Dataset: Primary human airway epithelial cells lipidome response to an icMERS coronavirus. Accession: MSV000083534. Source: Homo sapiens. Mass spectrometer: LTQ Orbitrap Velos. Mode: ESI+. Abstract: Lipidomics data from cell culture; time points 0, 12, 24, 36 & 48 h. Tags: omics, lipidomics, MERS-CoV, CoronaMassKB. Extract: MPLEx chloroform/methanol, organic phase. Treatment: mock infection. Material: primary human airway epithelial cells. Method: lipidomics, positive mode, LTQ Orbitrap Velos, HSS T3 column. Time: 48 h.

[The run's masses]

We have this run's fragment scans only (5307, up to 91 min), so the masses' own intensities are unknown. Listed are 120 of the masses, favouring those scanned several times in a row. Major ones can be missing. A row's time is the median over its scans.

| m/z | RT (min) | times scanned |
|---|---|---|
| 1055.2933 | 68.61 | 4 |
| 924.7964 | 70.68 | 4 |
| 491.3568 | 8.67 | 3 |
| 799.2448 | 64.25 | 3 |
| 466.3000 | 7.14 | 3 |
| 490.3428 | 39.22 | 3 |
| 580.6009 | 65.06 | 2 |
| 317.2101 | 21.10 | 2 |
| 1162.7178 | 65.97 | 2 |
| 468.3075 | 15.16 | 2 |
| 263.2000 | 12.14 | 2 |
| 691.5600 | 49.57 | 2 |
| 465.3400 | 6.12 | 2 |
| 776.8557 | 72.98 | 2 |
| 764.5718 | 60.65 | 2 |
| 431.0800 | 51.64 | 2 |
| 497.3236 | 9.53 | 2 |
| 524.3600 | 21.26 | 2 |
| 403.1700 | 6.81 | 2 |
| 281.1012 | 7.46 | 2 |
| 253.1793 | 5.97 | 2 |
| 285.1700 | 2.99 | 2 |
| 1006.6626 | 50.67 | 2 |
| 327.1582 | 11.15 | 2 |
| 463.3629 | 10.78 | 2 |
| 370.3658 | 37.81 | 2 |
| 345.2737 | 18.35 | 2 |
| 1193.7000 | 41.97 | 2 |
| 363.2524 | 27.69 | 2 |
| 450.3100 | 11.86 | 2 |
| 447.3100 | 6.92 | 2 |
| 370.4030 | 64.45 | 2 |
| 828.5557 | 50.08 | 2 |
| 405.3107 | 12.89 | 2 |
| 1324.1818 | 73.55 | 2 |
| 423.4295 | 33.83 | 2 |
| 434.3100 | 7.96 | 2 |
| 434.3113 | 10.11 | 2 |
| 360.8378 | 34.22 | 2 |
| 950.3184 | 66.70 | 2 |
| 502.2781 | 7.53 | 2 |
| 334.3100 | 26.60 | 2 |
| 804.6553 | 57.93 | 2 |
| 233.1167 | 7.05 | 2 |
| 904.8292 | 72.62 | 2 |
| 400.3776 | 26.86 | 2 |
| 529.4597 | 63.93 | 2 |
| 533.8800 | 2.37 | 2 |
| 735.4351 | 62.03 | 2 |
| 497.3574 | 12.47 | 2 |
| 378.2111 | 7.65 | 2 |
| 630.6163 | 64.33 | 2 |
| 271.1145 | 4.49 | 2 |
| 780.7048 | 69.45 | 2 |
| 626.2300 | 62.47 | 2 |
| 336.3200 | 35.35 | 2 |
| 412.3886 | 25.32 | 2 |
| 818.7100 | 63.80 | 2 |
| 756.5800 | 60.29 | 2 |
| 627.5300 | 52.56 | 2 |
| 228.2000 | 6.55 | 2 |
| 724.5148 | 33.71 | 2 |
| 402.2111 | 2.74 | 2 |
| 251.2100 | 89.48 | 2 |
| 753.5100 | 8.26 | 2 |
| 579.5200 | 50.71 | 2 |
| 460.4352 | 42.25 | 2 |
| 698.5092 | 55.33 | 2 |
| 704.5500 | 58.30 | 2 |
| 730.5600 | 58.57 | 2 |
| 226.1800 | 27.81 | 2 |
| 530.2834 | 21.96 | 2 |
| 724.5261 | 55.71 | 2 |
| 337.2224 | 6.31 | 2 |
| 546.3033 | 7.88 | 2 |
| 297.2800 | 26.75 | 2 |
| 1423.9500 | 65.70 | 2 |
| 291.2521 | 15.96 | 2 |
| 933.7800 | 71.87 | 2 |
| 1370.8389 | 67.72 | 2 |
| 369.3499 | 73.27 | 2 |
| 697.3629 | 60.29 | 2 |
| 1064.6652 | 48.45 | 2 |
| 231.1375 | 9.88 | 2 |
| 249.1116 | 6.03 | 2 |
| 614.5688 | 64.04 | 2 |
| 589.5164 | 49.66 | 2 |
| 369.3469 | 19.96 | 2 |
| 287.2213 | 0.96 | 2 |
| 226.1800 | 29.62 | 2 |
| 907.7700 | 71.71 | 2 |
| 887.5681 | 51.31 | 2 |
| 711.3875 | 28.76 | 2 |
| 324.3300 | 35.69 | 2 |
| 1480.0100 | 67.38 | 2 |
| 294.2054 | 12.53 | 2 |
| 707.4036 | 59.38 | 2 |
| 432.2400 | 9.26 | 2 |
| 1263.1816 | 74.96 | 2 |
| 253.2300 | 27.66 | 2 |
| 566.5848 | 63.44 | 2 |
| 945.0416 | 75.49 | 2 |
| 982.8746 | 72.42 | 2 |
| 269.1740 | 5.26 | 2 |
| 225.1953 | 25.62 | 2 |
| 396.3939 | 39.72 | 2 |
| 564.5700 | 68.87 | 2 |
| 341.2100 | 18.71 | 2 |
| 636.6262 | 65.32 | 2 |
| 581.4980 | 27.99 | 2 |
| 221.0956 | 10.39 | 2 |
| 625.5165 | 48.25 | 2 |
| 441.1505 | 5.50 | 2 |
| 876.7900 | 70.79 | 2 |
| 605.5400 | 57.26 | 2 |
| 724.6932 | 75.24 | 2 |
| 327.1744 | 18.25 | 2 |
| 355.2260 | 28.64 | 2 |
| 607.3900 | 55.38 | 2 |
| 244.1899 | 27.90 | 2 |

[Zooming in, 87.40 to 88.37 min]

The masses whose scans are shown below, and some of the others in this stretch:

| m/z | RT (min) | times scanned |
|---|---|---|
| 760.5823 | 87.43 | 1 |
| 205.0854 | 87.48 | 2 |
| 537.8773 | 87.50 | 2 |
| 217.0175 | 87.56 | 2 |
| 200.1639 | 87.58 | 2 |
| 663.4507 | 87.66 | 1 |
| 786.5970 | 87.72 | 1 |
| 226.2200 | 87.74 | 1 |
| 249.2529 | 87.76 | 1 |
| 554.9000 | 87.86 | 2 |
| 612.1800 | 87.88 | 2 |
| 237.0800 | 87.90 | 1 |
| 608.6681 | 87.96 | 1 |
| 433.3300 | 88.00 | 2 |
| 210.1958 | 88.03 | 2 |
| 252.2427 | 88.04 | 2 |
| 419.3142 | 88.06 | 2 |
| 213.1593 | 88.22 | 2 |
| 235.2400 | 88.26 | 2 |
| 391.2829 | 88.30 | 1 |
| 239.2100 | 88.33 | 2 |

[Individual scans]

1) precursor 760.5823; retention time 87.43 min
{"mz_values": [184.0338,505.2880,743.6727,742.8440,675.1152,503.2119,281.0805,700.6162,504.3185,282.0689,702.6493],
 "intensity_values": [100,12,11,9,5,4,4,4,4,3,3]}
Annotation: Tentative composition C42H83NO8P+. A better scan would help confirm this.

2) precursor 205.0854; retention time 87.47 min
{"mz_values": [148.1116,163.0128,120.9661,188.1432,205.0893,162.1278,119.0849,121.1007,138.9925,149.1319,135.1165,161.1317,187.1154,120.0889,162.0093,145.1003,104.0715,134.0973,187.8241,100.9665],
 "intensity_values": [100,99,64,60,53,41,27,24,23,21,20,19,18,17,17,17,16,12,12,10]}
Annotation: Precursor loses C3H2O3 to 119.0849. Fragments with one fitting formula: 145.1003 C11H13+, 119.0849 C9H11+.

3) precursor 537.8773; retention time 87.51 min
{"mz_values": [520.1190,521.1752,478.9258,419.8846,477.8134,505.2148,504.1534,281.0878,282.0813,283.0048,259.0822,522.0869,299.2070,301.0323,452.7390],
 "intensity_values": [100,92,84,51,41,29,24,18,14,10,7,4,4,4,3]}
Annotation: Reads as inorganic or metal-containing ion. A better scan would help confirm this. (p = 0.78)

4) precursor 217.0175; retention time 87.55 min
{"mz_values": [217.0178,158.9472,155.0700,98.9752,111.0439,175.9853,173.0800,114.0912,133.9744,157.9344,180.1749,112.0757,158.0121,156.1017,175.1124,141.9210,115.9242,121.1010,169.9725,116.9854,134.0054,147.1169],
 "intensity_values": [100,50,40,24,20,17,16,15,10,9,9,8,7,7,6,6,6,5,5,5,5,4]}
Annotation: Fragments with one fitting formula: 111.0439 C6H7O2+.

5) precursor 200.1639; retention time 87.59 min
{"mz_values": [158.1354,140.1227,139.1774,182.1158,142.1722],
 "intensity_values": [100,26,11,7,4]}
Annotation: Tentative composition C11H22NO2+. Some main peaks are unassigned, so the spectrum may be mixed.

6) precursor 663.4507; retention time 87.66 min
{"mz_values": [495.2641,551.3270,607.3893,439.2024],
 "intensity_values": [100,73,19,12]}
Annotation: [M+H]+ of C42H63O4P, probably Tris(2,4-di-tert-butylphenyl)phosphate, CC(C)(C)c1ccc(OP(=O)(Oc2ccc(C(C)(C)C)cc2C(C)(C)C)Oc2ccc(C(C)(C)C)cc2C(C)(C)C)c(C(C)(C)C)c1. (p = 0.80). Likely class: Organic phosphoric acids and derivatives.
Structure candidates for C42H63O4P [M+H]+, most likely first: Tris(2,4-di-tert-butylphenyl)phosphate, CC(C)(C)c1ccc(OP(=O)(Oc2ccc(C(C)(C)C)cc2C(C)(C)C)Oc2ccc(C(C)(C)C)cc2C(C)(C)C)c(C(C)(C)C)c1, p=0.80; tris(3,5-ditert-butylphenyl) phosphate, CC(C)(C)c1cc(OP(=O)(Oc2cc(C(C)(C)C)cc(C(C)(C)C)c2)Oc2cc(C(C)(C)C)cc(C(C)(C)C)c2)cc(C(C)(C)C)c1, p=0.04; none of these, p=0.16
Fragment ions: 439.2024: C26H32O4P+; 495.2641: C30H40O4P+; 551.3270: C34H48O4P+; 607.3893: C38H56O4P+ loss of C4H8

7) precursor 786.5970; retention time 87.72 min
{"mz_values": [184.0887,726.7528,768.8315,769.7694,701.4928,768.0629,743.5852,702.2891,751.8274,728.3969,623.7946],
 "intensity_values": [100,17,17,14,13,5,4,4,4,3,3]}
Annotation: Tentative composition C44H85NO8P+. (p = 0.64) Likely class: Glycerophospholipids.

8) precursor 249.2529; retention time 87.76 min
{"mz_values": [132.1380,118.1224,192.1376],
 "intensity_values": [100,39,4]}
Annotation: Fragments with one fitting formula: 132.1380 C7H18NO+, 118.1224 C6H16NO+.

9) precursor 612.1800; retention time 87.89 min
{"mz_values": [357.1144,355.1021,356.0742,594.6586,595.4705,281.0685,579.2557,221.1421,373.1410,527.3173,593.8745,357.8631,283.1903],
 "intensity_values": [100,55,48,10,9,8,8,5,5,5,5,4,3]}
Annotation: Reads as siloxane background ion. A better scan would help confirm this. (p = 0.90)

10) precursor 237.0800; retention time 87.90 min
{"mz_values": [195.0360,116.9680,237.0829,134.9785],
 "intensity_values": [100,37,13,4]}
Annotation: Reads as inorganic or metal-containing ion. (p = 0.93)

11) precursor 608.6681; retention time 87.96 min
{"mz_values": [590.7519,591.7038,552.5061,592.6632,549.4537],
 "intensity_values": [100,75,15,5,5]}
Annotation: Reads as inorganic or metal-containing ion. A better scan would help confirm this. (p = 0.78)

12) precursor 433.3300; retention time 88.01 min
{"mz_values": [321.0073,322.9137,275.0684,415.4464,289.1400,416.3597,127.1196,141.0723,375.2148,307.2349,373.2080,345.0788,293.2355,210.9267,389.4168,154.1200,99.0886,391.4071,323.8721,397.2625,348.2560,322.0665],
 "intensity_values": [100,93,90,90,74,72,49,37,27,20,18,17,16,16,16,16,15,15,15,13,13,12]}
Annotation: Tentative composition C27H45O4+. A better scan would help confirm this. Some main peaks are unassigned, so the spectrum may be mixed.

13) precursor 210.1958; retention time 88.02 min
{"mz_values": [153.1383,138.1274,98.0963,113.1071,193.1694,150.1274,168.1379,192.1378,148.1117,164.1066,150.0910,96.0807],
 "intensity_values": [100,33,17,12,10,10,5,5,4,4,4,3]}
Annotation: Ion C12H24N3+, likely [M+H]+ of C12H23N3; structure open. (p = 0.85).
Fragment ions: 98.0963: C6H12N+; 113.1071: C6H13N2+ loss of C6H11N; 138.1274: C9H16N+ loss of C3H8N2; 150.1274: C10H16N+ loss of C2H8N2; 153.1383: C9H17N2+ loss of C3H7N; 193.1694: C12H21N2+ loss of NH3

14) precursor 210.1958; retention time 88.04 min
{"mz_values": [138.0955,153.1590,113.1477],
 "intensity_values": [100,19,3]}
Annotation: Composition C12H24N3+; not identified further. A better scan would help confirm this. Some main peaks are unassigned, so the spectrum may be mixed.

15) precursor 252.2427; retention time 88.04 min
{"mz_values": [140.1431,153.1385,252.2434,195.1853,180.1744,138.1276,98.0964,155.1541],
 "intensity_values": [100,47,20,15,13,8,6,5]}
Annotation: Ion C15H30N3+, likely [M+H]+ of C15H29N3; structure open. (p = 0.98).
Fragment ions: 98.0964: C6H12N+; 138.1276: C9H16N+; 140.1431: C9H18N+; 153.1385: C9H17N2+ loss of C6H13N; 155.1541: C9H19N2+ loss of C6H11N; 180.1744: C12H22N+ loss of C3H8N2; 195.1853: C12H23N2+ loss of C3H7N; 252.2434: C15H30N3+ (precursor)

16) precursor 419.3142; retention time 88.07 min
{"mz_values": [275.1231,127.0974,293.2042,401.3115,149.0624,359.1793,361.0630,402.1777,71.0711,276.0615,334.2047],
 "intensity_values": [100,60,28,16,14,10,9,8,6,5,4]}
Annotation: Tentative composition C26H43O4+. A better scan would help confirm this. Some main peaks are unassigned, so the spectrum may be mixed.

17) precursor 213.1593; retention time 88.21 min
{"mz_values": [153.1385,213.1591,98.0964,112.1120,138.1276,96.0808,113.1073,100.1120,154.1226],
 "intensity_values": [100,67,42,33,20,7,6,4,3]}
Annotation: Ion C11H21N2O2+, likely [M+H]+ of C11H20N2O2; structure open. (p = 0.90).
Fragment ions: 96.0808: C6H10N+; 98.0964: C6H12N+; 112.1120: C7H14N+; 113.1073: C6H13N2+; 138.1276: C9H16N+ loss of C2H5NO2; 153.1385: C9H17N2+ loss of C2H4O2; 213.1591: C11H21N2O2+ (precursor)

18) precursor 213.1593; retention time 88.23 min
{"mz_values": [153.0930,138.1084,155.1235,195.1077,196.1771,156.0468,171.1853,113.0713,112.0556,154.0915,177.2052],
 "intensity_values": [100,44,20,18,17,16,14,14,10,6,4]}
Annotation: Tentative composition C11H21N2O2+. A better scan would help confirm this. Some main peaks are unassigned, so the spectrum may be mixed.

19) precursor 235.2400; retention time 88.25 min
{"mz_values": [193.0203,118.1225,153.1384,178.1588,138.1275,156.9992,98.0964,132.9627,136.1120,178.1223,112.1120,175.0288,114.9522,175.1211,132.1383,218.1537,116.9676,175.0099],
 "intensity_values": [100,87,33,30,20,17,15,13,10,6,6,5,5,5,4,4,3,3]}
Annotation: Possibly a dimer of the ion at 118.1225.

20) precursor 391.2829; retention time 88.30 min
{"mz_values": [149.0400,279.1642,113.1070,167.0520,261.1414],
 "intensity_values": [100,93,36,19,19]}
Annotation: Tentative composition C24H39O4+. Some main peaks are unassigned, so the spectrum may be mixed.

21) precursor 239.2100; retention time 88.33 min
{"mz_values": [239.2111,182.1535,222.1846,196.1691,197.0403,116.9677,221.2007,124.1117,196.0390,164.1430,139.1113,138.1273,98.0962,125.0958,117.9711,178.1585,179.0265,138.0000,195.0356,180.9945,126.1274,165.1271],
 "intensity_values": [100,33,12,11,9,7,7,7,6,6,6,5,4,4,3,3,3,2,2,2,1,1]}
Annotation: Ion C14H27N2O+, likely [M+H]+ of C14H26N2O; structure open. (p = 0.71).
Fragment ions: 98.0962: C6H12N+; 124.1117: C8H14N+; 125.0958: C8H13O+; 126.1274: C8H16N+; 138.1273: C9H16N+; 139.1113: C9H15O+; 164.1430: C11H18N+ loss of C3H9NO; 178.1585: C12H20N+ loss of C2H7NO; 182.1535: C11H20NO+ loss of C3H7N; 196.1691: C12H22NO+ loss of C2H5N; 221.2007: C14H25N2+ loss of H2O; 222.1846: C14H24NO+ loss of NH3; 239.2111: C14H27N2O+ (precursor)

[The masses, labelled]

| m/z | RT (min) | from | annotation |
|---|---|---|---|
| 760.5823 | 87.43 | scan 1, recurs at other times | tentatively C42H83NO8P+ (perhaps background, or a peak's tail) |
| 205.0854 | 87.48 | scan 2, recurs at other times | unassigned (perhaps background, or a peak's tail) |
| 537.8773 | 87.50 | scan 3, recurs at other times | probably an inorganic or metal-containing ion (perhaps background, or a peak's tail) |
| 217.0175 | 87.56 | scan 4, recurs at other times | unassigned (perhaps background, or a peak's tail) |
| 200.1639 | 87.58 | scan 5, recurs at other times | tentatively C11H22NO2+ (the spectrum may be mixed) (perhaps background, or a peak's tail) |
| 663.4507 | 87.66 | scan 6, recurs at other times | likely Tris(2,4-di-tert-butylphenyl)phosphate, C42H63O4P [M+H]+, usually a lab contaminant (perhaps background, or a peak's tail) |
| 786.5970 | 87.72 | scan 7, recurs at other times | tentatively C44H85NO8P+ (perhaps background, or a peak's tail) |
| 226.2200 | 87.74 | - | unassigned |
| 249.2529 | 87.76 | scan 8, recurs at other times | unassigned (perhaps background, or a peak's tail) |
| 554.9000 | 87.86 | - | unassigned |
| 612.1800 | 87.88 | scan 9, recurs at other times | probably a siloxane background ion (perhaps background, or a peak's tail) |
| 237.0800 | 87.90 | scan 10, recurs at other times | probably an inorganic or metal-containing ion (perhaps background, or a peak's tail) |
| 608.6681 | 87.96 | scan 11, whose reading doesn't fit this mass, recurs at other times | unassigned (perhaps background, or a peak's tail) |
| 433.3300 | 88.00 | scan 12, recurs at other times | tentatively C27H45O4+ (the spectrum may be mixed) (perhaps background, or a peak's tail) |
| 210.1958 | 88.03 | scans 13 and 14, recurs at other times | probably C12H23N3 [M+H]+ (perhaps background, or a peak's tail) |
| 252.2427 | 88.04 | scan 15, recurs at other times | probably C15H29N3 [M+H]+ (perhaps background, or a peak's tail) |
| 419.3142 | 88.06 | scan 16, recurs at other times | tentatively C26H43O4+ (the spectrum may be mixed) (perhaps background, or a peak's tail) |
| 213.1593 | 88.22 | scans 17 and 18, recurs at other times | probably C11H20N2O2 [M+H]+ (perhaps background, or a peak's tail) |
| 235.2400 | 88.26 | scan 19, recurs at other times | unassigned (perhaps background, or a peak's tail) |
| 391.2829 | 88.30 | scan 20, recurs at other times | tentatively C24H39O4+ (the spectrum may be mixed) (perhaps background, or a peak's tail) |
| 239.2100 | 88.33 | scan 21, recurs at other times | probably C14H26N2O [M+H]+ (perhaps background, or a peak's tail) |